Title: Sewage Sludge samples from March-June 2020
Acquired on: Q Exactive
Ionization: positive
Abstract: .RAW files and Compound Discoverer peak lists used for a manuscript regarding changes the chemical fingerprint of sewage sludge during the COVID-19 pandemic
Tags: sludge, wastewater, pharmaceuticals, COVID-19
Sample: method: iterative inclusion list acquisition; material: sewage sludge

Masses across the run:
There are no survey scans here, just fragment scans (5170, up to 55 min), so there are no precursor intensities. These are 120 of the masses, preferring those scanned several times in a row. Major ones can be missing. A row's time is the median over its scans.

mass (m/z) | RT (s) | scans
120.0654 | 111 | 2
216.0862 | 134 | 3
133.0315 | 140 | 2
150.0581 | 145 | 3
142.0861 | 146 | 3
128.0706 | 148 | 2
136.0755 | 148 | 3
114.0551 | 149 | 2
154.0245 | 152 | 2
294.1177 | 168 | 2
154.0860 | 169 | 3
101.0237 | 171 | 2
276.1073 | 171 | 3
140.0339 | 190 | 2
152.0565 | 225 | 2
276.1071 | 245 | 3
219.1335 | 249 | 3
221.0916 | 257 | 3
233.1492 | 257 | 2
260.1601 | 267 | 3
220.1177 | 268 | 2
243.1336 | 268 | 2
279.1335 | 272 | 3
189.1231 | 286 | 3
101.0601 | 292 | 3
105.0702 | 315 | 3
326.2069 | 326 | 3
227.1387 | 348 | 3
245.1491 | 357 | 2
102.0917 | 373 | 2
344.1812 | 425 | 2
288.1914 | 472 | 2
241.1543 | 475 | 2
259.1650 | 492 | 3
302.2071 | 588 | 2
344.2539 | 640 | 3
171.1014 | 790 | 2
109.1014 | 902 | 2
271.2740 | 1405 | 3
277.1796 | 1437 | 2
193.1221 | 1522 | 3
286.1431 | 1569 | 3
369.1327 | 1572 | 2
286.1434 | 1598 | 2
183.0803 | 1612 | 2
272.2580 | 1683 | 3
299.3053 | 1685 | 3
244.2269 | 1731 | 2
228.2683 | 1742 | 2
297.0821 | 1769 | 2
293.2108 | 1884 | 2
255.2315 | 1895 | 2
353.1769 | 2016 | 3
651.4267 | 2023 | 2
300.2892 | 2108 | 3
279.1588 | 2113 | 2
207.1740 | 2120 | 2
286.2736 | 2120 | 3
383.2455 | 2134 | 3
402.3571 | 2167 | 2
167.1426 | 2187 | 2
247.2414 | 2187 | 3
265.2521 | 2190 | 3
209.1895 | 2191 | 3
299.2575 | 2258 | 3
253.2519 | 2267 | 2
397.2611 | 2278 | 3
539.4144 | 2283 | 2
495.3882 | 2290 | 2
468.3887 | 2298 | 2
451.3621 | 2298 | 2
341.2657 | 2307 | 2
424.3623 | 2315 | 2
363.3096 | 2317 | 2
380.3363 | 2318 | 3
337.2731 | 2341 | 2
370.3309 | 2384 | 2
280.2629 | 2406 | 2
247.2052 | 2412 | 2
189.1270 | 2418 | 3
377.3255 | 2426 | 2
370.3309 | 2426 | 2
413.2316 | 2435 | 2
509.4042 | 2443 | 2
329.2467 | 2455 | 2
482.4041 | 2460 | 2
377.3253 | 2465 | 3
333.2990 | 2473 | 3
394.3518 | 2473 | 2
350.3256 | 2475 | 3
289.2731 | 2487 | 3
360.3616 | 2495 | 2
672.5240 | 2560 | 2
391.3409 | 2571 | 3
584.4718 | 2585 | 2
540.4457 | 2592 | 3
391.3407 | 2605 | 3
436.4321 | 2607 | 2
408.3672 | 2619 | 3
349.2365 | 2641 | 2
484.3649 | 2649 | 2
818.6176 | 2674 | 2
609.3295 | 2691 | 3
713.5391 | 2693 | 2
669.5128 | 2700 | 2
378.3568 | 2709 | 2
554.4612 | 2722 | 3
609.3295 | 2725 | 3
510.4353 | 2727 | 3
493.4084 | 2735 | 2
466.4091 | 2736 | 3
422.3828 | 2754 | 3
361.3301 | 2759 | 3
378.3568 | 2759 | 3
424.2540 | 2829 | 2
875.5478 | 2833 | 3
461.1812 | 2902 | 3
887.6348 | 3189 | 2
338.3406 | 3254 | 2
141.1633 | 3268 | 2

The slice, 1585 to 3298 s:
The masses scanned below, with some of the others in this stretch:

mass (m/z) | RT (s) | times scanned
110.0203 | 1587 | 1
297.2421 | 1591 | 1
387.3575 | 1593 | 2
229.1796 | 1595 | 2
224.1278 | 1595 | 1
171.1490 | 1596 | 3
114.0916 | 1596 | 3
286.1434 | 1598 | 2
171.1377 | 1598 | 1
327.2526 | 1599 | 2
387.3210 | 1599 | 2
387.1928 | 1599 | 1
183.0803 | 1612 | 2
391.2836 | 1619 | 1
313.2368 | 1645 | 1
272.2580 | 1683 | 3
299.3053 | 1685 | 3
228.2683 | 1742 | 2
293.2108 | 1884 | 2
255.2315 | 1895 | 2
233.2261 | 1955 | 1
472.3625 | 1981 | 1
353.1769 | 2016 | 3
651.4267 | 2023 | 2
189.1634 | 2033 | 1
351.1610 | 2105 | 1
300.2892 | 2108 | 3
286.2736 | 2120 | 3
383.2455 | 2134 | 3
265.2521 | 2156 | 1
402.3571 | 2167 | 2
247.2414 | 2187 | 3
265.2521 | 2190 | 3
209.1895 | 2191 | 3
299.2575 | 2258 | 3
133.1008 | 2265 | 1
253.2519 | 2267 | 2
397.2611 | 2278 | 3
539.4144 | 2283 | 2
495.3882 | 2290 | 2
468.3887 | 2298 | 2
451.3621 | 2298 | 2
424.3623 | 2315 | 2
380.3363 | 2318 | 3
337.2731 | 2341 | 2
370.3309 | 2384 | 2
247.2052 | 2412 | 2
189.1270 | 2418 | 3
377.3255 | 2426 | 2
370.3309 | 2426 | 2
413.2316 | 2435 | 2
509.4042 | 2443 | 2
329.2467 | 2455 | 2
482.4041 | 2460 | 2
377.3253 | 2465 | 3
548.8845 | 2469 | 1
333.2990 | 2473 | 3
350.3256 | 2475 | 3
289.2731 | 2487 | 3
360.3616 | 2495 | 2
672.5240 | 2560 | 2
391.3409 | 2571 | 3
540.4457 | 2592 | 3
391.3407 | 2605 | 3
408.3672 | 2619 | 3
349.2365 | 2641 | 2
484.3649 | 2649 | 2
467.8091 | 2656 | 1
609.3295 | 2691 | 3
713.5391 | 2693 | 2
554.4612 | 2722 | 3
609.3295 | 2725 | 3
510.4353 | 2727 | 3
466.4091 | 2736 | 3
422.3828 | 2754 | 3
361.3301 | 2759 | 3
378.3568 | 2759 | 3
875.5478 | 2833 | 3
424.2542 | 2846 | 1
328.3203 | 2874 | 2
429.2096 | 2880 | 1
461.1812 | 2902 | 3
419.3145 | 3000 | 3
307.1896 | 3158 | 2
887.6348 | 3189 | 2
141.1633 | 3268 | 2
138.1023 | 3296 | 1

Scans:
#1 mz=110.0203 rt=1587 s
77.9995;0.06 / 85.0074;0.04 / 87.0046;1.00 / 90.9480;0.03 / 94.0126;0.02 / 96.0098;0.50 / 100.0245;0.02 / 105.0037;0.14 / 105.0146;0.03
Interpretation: Reads as inorganic or metal-containing ion.

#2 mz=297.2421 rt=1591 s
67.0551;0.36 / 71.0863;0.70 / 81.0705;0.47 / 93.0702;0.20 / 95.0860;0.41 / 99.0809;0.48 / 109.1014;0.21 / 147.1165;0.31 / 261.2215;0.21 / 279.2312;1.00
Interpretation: Composition C18H33O3+; not identified further.
Peak assignments:
- 67.0551 C5H7+
- 71.0863 C5H11+
- 81.0705 C6H9+
- 93.0702 C7H9+
- 95.0860 C7H11+
- 99.0809 C6H11O+
- 109.1014 C8H13+
- 147.1165 C11H15+
- 261.2215 C18H29O+ loss of 2 H2O

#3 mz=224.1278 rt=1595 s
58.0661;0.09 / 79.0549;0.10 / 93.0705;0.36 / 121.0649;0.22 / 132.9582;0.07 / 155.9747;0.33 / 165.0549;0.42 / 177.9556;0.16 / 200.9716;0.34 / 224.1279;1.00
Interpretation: Best ion formula, uncertain: C12H18NO3+.
Peak assignments:
- 58.0661 C3H8N+
- 79.0549 C6H7+
- 93.0705 C7H9+
- 121.0649 C8H9O+
- 165.0549 C9H9O3+ loss of C3H9N
- 224.1279 C12H18NO3+ precursor

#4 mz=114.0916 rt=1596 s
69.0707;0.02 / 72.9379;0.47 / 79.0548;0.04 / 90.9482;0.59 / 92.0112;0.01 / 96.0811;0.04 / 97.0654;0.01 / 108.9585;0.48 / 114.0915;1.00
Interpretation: Best ion formula, uncertain: C6H12NO+. Much of the strong signal is not assigned to this ion.

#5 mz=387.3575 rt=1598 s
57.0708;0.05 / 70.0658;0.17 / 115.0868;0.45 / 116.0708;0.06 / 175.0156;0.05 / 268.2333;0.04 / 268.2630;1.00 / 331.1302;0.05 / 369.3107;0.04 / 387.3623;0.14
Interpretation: Best ion formula, uncertain: C22H47N2O3+.

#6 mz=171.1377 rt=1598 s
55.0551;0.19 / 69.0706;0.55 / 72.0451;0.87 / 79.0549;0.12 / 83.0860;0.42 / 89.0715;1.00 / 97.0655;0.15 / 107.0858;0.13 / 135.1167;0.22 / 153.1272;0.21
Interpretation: Likely formula C10H18O2 ([M+H]+, ion C10H19O2+).
Ranked candidates for C10H18O2 [M+H]+:
- 0.24 3-hexenyl butyrate, CCC=CCCOC(=O)CCC
- 0.10 delta-Decalactone, CCCCCC1CCCC(=O)O1
- 0.06 Citronellic acid, CC(C)=CCCC(C)CC(=O)O
- 0.04 3Z-Hexenyl isobutyrate, CCC=CCCOC(=O)C(C)C
- 0.56 other
Peak assignments:
- 55.0551 C4H7+
- 69.0706 C5H9+
- 79.0549 C6H7+
- 83.0860 C6H11+ loss of C4H8O2
- 97.0655 C6H9O+ loss of C4H10O
- 107.0858 C8H11+
- 135.1167 C10H15+ loss of 2 H2O
- 153.1272 C10H17O+ loss of H2O

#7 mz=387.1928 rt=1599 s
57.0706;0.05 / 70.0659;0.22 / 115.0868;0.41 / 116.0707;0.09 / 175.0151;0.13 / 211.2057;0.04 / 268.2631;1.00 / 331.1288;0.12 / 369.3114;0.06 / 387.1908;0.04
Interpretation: Low-mass fragments fit 116.0707 C5H10NO2+, 115.0868 C5H11N2O+.

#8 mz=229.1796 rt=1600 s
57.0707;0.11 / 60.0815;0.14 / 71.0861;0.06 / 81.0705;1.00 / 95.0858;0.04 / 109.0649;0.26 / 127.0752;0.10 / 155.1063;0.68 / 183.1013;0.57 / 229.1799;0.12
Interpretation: Likely formula C13H24O3 ([M+H]+, ion C13H25O3+).
Peak assignments:
- 57.0707 C4H9+
- 71.0861 C5H11+
- 81.0705 C6H9+
- 95.0858 C7H11+
- 109.0649 C7H9O+
- 127.0752 C7H11O2+
- 155.1063 C9H15O2+ loss of C4H10O
- 229.1799 C13H25O3+ precursor

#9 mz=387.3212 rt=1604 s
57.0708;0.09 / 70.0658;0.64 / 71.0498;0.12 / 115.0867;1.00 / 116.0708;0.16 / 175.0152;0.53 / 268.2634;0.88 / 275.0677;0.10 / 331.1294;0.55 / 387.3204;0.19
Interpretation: Likely formula C21H42N2O4 ([M+H]+, ion C21H43N2O4+).
Peak assignments:
- 57.0708 C4H9+
- 70.0658 C4H8N+
- 71.0498 C4H7O+
- 115.0867 C5H11N2O+
- 116.0708 C5H10NO2+
- 268.2634 C17H34NO+
- 387.3204 C21H43N2O4+ precursor

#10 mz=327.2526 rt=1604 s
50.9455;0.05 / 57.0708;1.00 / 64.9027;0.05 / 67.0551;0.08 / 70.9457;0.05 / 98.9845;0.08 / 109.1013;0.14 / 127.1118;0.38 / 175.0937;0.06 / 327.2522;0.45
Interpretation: Best ion formula, uncertain: C19H35O4+.
Peak assignments:
- 57.0708 C4H9+
- 67.0551 C5H7+
- 109.1013 C8H13+
- 127.1118 C8H15O+
- 327.2522 C19H35O4+ precursor

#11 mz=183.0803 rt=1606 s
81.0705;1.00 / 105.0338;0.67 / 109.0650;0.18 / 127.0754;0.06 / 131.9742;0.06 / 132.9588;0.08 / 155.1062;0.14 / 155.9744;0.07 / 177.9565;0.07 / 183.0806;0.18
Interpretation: Best ion formula, uncertain: C13H11O+.

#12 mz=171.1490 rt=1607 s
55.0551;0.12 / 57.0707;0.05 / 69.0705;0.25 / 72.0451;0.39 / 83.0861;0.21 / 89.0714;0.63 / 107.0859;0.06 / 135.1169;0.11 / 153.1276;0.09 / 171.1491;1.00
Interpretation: Tentatively 3-Cyclohexyl-1,1-dimethylurea, CN(C)C(=O)NC1CCCCC1 (C9H18N2O, [M+H]+).
Ranked candidates for C9H18N2O [M+H]+:
- 0.60 3-Cyclohexyl-1,1-dimethylurea, CN(C)C(=O)NC1CCCCC1
- 0.40 other
Peak assignments:
- 55.0551 C4H7+
- 57.0707 C4H9+
- 69.0705 C5H9+
- 72.0451 C3H6NO+ loss of C6H13N
- 83.0861 C6H11+ loss of C3H8N2O
- 89.0714 C3H9N2O+ loss of C6H10
- 107.0859 C8H11+
- 171.1491 C9H19N2O+ precursor

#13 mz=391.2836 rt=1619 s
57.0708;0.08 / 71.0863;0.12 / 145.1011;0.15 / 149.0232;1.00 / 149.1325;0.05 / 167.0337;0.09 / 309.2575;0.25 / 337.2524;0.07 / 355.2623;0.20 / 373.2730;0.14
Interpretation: [M+H]+ of C24H38O4; probably 12-Ketolithocholic acid, CC(CCC(=O)O)C1CCC2C3CCC4CC(O)CCC4(C)C3CC(=O)C12C or a near isomer. Class: Steroids and steroid derivatives.
Ranked candidates for C24H38O4 [M+H]+:
- 0.17 12-Ketolithocholic acid, CC(CCC(=O)O)C1CCC2C3CCC4CC(O)CCC4(C)C3CC(=O)C12C
- 0.12 3beta-Hydroxy-11-oxo-5beta-cholan-24-oic Acid, CC(CCC(=O)O)C1CCC2C3CCC4CC(O)CCC4(C)C3C(=O)CC12C
- 0.06 3alpha,7beta-Dihydroxy-5beta-chol-22-en-24-oic Acid, CC(C=CC(=O)O)C1CCC2C3C(O)CC4CC(O)CCC4(C)C3CCC12C
- 0.05 7beta-Hydroxy-12-oxo-5beta-cholan-24-oic Acid, CC(CCC(=O)O)C1CCC2C3C(O)CC4CCCCC4(C)C3CC(=O)C12C
- 0.60 other
Peak assignments:
- 57.0708 C4H9+
- 71.0863 C5H11+
- 145.1011 C11H13+
- 149.0232 C8H5O3+
- 149.1325 C11H17+
- 167.0337 C8H7O4+
- 309.2575 C23H33+
- 337.2524 C24H33O+ loss of 3 H2O

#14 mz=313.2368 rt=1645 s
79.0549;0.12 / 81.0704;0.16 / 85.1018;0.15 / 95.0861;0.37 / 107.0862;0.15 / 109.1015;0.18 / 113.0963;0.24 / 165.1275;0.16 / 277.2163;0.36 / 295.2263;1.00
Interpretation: Composition C18H33O4+; not identified further.
Peak assignments:
- 79.0549 C6H7+
- 81.0704 C6H9+
- 85.1018 C6H13+
- 95.0861 C7H11+
- 107.0862 C8H11+
- 109.1015 C8H13+
- 113.0963 C7H13O+
- 165.1275 C11H17O+
- 277.2163 C18H29O2+ loss of 2 H2O

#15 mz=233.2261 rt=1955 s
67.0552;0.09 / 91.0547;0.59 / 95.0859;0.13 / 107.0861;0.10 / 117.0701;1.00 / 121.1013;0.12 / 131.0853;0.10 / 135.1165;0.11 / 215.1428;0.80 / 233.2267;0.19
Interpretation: Best ion formula, uncertain: C17H29+. The call may need more than this one scan.

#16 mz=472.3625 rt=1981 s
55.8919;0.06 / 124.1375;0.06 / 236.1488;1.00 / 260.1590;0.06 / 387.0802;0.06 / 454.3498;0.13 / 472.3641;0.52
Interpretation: Best ion formula, uncertain: C26H50NO6+.
Peak assignments:
- 236.1488 C10H22NO5+
- 472.3641 C26H50NO6+ precursor

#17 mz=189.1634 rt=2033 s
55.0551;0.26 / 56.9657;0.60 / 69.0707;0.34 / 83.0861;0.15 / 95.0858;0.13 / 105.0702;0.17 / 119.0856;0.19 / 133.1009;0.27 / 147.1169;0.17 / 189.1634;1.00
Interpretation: Composition C14H21+; not identified further.
Peak assignments:
- 55.0551 C4H7+
- 69.0707 C5H9+
- 83.0861 C6H11+
- 95.0858 C7H11+ loss of C7H10
- 105.0702 C8H9+ loss of C6H12
- 119.0856 C9H11+ loss of C5H10
- 133.1009 C10H13+ loss of C4H8
- 147.1169 C11H15+ loss of C3H6
- 189.1634 C14H21+ precursor

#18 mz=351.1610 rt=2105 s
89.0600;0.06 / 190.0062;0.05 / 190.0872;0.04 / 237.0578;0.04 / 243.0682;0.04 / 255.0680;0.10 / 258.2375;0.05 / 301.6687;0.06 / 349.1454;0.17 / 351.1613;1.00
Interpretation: Low-mass fragments fit 89.0600 C4H9O2+. Candidate ion formulas, none certain: C13H28N4O3PS+, score 0.44.

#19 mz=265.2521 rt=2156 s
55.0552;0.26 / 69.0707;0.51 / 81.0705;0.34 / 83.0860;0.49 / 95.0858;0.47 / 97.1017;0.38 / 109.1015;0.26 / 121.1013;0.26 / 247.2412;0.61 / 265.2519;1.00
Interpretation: Composition C18H33O+; not identified further. Class: Fatty Acyls.
Peak assignments:
- 55.0552 C4H7+
- 69.0707 C5H9+
- 81.0705 C6H9+
- 83.0860 C6H11+
- 95.0858 C7H11+
- 97.1017 C7H13+
- 109.1015 C8H13+
- 121.1013 C9H13+
- 265.2519 C18H33O+ precursor

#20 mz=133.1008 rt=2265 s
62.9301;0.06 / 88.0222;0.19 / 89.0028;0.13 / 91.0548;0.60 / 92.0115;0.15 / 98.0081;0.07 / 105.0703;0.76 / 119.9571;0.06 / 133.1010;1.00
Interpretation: Likely formula C10H14O ([M+H-H2O]+, ion C10H13+). A better scan would help confirm this.
Peak assignments:
- 91.0548 C7H7+ loss of C3H6
- 105.0703 C8H9+ loss of C2H4
- 133.1010 C10H13+ precursor

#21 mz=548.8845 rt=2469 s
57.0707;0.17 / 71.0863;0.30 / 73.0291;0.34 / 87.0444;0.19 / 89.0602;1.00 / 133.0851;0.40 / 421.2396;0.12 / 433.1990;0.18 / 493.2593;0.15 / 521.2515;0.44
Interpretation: Low-mass fragments fit 89.0602 C4H9O2+, 87.0444 C4H7O2+, 73.0291 C3H5O2+.

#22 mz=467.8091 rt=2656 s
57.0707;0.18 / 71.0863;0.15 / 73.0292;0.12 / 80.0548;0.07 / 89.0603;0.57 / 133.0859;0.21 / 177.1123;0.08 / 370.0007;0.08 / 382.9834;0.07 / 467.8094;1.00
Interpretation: Low-mass fragments fit 133.0859 C6H13O3+, 89.0603 C4H9O2+.

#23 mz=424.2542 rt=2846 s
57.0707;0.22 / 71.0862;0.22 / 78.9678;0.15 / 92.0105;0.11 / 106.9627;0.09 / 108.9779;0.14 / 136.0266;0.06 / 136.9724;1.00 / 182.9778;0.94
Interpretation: Likely formula C20H38O4S2 ([M+NH4]+, ion C20H42NO4S2+).
Ranked candidates for C20H38O4S2 [M+NH4]+:
- 0.21 CCCCC(CC)COC(=O)CSSCC(=O)OCC(CC)CCCC
- 0.07 CC(C)CCCCCOC(=O)CSSCC(=O)OCCCCCC(C)C
- 0.04 octyl 2-[(2-octoxy-2-oxoethyl)disulfanyl]acetate, CCCCCCCCOC(=O)CSSCC(=O)OCCCCCCCC
- 0.04 CCCCCC(CC)OC(=O)CSSCC(=O)OC(CC)CCCCC
- 0.64 other
Peak assignments:
- 57.0707 C4H9+
- 71.0862 C5H11+
- 78.9678 CH3S2+
- 106.9627 C2H3OS2+
- 108.9779 C2H5OS2+
- 136.9724 C3H5O2S2+
- 182.9778 C4H7O4S2+

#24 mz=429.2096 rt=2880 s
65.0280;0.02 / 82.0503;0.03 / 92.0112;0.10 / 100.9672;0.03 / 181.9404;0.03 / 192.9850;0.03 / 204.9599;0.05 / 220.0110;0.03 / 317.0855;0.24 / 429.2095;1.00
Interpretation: Likely formula C20H38O4S2 ([M+Na]+, ion C20H38NaO4S2+). This ion alone may not settle the call.
Peak assignments:
- 100.9672 CH2NaO2S+
- 204.9599 C4H6NaO4S2+
- 317.0855 C12H22NaO4S2+
- 429.2095 C20H38NaO4S2+ precursor

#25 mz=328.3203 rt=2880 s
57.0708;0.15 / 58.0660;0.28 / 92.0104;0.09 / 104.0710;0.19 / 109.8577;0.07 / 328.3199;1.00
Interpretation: Composition C20H42NO2+; not identified further. Class: Carboxylic acids and derivatives.
Ranked candidates for C20H41NO2 [M+H]+:
- 0.10 carboxymethyl-hexadecyl-dimethylazanium, CCCCCCCCCCCCCCCC[N+](C)(C)CC(=O)[O-]
- 0.90 other
Peak assignments:
- 57.0708 C4H9+
- 58.0660 C3H8N+
- 104.0710 C4H10NO2+
- 328.3199 C20H42NO2+ precursor

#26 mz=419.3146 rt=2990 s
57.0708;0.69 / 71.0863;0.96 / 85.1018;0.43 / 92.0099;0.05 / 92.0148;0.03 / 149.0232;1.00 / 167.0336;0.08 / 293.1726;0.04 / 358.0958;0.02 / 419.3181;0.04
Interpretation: Putatively Diisononyl phthalate (C26H42O4, [M+H]+): CC(C)CCCCCCOC(=O)c1ccccc1C(=O)OCCCCCCC(C)C Ambiguous: Maxacalcitol (C=C1C(=CC=C2CCCC3(C)C2CCC3C(C)OCCC(C)(C)O)CC(O)CC1O) fits too. Compound class: Benzene and substituted derivatives.
Peak assignments:
- 57.0708 C4H9+
- 71.0863 C5H11+
- 85.1018 C6H13+
- 149.0232 C8H5O3+
- 419.3181 C26H43O4+ precursor

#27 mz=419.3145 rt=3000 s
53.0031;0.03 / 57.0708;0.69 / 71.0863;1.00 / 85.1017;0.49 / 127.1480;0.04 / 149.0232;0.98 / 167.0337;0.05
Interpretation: [M+H]+ of Diisononyl phthalate (C26H42O4); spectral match. CC(C)CCCCCCOC(=O)c1ccccc1C(=O)OCCCCCCC(C)C No standard was run, so an isomer is possible. (Benzenoids / Benzene and substituted derivatives).
Peak assignments:
- 57.0708 C4H9+
- 71.0863 C5H11+
- 85.1017 C6H13+
- 149.0232 C8H5O3+

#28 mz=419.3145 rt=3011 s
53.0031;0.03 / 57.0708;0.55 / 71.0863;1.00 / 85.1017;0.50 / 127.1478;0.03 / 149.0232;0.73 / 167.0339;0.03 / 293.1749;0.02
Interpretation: [M+H]+, C26H42O4, CC(C)CCCCCCOC(=O)c1ccccc1C(=O)OCCCCCCC(C)C, Diisononyl phthalate [level 2] Regioisomers cannot be ruled out by MS2. Compound class: Benzenoids > Benzene and substituted derivatives.
Peak assignments:
- 57.0708 C4H9+
- 71.0863 C5H11+
- 85.1017 C6H13+
- 149.0232 C8H5O3+
- 293.1749 C17H25O4+

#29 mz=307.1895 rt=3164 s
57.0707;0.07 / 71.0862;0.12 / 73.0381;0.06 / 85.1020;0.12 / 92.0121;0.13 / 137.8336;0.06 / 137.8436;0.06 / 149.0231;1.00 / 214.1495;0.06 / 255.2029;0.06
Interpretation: Likely formula C18H26O4 ([M+H]+, ion C18H27O4+). Class: Benzene and substituted derivatives. A better scan would help confirm this.
Ranked candidates for C18H26O4 [M+H]+:
- 0.22 Dipentyl phthalate, CCCCCOC(=O)c1ccccc1C(=O)OCCCCC
- 0.03 2-{[(6-ethyloctyl)oxy]carbonyl}benzoic acid, CCC(CC)CCCCCOC(=O)c1ccccc1C(=O)O
- 0.03 CCCCOC(=O)c1ccccc1C(=O)OCC(CC)CC
- 0.72 other
Peak assignments:
- 57.0707 C4H9+
- 71.0862 C5H11+
- 85.1020 C6H13+
- 149.0231 C8H5O3+

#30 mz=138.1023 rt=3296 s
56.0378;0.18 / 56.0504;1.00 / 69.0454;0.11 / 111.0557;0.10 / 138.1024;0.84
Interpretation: Likely formula C7H11N3 ([M+H]+, ion C7H12N3+). A better scan would help confirm this.
Peak assignments:
- 56.0504 C3H6N+ loss of C4H6N2
- 69.0454 C3H5N2+ loss of C4H7N
- 138.1024 C7H12N3+ precursor

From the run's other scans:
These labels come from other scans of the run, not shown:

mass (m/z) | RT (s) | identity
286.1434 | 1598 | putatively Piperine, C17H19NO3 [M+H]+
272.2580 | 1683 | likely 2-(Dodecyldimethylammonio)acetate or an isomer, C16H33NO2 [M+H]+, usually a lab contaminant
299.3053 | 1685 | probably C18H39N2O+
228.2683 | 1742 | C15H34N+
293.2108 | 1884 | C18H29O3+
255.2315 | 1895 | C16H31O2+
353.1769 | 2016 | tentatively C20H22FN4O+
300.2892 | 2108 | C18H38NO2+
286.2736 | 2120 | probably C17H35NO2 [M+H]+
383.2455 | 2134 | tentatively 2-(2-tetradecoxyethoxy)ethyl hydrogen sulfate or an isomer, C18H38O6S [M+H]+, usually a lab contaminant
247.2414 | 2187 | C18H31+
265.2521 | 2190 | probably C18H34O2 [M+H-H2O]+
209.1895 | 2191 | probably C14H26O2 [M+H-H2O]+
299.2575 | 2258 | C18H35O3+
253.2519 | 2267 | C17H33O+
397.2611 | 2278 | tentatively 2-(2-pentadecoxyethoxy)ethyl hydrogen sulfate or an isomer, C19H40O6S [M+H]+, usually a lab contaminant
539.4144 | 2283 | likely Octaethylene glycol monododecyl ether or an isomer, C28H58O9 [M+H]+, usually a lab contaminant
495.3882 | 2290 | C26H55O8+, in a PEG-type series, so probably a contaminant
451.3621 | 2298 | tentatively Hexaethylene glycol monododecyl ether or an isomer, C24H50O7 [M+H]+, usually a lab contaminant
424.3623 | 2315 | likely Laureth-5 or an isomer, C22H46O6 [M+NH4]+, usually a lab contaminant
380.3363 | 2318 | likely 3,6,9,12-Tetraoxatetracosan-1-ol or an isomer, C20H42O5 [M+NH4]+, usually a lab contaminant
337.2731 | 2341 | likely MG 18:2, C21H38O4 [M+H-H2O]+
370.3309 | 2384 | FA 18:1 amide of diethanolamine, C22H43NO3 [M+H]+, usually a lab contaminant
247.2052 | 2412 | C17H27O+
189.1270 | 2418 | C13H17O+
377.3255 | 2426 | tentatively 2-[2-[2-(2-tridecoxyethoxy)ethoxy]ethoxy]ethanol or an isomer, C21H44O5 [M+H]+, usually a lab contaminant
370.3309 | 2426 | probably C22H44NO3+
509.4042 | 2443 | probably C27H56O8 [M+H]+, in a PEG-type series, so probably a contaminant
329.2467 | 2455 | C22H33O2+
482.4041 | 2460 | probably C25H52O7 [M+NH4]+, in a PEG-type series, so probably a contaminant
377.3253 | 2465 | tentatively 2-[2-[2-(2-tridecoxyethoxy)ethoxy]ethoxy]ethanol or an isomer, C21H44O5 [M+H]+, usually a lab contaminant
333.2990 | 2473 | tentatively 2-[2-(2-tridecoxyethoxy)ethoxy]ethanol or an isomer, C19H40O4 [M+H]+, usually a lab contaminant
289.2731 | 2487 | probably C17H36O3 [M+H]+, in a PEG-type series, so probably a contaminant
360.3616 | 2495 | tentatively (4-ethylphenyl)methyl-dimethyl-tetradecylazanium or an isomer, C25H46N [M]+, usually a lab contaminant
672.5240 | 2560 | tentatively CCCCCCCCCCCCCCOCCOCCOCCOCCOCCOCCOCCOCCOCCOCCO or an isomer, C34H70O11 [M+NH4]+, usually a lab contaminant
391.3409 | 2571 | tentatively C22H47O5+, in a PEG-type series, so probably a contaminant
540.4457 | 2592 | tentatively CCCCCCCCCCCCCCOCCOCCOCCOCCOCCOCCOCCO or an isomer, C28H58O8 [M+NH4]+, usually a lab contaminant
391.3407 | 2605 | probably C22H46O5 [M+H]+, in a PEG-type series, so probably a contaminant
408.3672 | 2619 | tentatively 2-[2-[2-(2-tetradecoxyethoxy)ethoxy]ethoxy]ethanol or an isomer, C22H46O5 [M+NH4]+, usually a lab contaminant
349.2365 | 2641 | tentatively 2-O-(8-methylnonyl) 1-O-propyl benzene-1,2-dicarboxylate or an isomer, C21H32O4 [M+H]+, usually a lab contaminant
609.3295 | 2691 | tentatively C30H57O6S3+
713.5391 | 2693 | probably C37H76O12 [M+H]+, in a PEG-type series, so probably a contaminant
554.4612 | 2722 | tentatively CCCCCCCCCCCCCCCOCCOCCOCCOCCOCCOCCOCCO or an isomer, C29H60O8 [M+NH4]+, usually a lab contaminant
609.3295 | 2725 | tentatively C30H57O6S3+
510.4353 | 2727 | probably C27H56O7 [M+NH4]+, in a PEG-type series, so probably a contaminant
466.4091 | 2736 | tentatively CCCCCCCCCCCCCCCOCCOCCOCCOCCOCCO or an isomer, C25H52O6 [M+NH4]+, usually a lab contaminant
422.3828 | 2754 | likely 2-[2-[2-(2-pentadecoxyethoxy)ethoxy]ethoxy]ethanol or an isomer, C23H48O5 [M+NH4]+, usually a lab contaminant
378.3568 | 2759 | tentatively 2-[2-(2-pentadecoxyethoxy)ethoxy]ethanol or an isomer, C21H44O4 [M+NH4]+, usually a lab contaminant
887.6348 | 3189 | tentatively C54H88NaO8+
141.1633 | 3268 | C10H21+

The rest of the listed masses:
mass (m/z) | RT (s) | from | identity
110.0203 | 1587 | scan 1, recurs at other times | probably an inorganic or metal-containing ion (perhaps background, or a peak's tail)
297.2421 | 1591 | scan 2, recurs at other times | C18H33O3+ (perhaps background, or a peak's tail)
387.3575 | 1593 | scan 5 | tentatively C22H47N2O3+
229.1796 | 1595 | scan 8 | probably C13H24O3 [M+H]+
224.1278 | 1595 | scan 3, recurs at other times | tentatively C12H18NO3+ (perhaps background, or a peak's tail)
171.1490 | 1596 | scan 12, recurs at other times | tentatively 3-Cyclohexyl-1,1-dimethylurea, C9H18N2O [M+H]+ (perhaps background, or a peak's tail)
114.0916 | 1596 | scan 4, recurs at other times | tentatively C6H12NO+ (the spectrum may be mixed) (perhaps background, or a peak's tail)
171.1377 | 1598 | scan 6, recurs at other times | probably C10H18O2 [M+H]+ (perhaps background, or a peak's tail)
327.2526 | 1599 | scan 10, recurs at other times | tentatively C19H35O4+ (perhaps background, or a peak's tail)
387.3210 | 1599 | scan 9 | probably C21H42N2O4 [M+H]+
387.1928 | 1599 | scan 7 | unknown
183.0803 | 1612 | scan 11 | tentatively C13H11O+
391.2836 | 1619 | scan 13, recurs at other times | likely 12-Ketolithocholic acid or an isomer, C24H38O4 [M+H]+ (perhaps background, or a peak's tail)
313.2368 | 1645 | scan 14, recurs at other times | C18H33O4+ (perhaps background, or a peak's tail)
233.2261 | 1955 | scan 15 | tentatively C17H29+
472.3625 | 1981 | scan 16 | tentatively C26H50NO6+
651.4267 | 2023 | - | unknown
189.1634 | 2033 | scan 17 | C14H21+
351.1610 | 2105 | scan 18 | unknown
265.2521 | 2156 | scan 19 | C18H33O+
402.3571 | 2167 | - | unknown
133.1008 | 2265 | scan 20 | probably C10H14O [M+H-H2O]+
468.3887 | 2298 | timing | probably [M+NH4]+ of the molecule that gives 451.3621 (tentatively Hexaethylene glycol monododecyl ether or an isomer), usually a lab contaminant
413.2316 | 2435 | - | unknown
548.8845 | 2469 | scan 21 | unknown
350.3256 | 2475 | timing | probably [M+NH4]+ of the molecule that gives 333.2990 (tentatively 2-[2-(2-tridecoxyethoxy)ethoxy]ethanol or an isomer), usually a lab contaminant
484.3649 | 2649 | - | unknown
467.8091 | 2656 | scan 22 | unknown
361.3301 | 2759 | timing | probably [M+H]+ of the molecule that gives 378.3568 (tentatively 2-[2-(2-pentadecoxyethoxy)ethoxy]ethanol or an isomer), usually a lab contaminant
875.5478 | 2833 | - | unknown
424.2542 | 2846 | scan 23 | probably C20H38O4S2 [M+NH4]+
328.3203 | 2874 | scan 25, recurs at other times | C20H42NO2+ (perhaps background, or a peak's tail)
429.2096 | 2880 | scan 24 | probably C20H38O4S2 [M+Na]+
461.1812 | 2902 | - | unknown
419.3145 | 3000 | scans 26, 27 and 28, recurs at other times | putatively Diisononyl phthalate or an isomer, C26H42O4 [M+H]+, usually a lab contaminant (perhaps background, or a peak's tail)
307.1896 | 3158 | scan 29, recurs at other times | probably C18H26O4 [M+H]+ (perhaps background, or a peak's tail)
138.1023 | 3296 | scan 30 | probably C7H11N3 [M+H]+

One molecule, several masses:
- At 2298 s, 2 masses probably come from one molecule, tentatively Hexaethylene glycol monododecyl ether or an isomer (C24H50O7), usually a lab contaminant: 451.3621 [M+H]+ and 468.3887 [M+NH4]+.
- At 2473 s, 2 masses probably come from one molecule, tentatively 2-[2-(2-tridecoxyethoxy)ethoxy]ethanol or an isomer (C19H40O4), usually a lab contaminant: 333.2990 [M+H]+ and 350.3256 [M+NH4]+.
- At 2759 s, 2 masses probably come from one molecule, tentatively 2-[2-(2-pentadecoxyethoxy)ethoxy]ethanol or an isomer (C21H44O4), usually a lab contaminant: 378.3568 [M+NH4]+ and 361.3301 [M+H]+.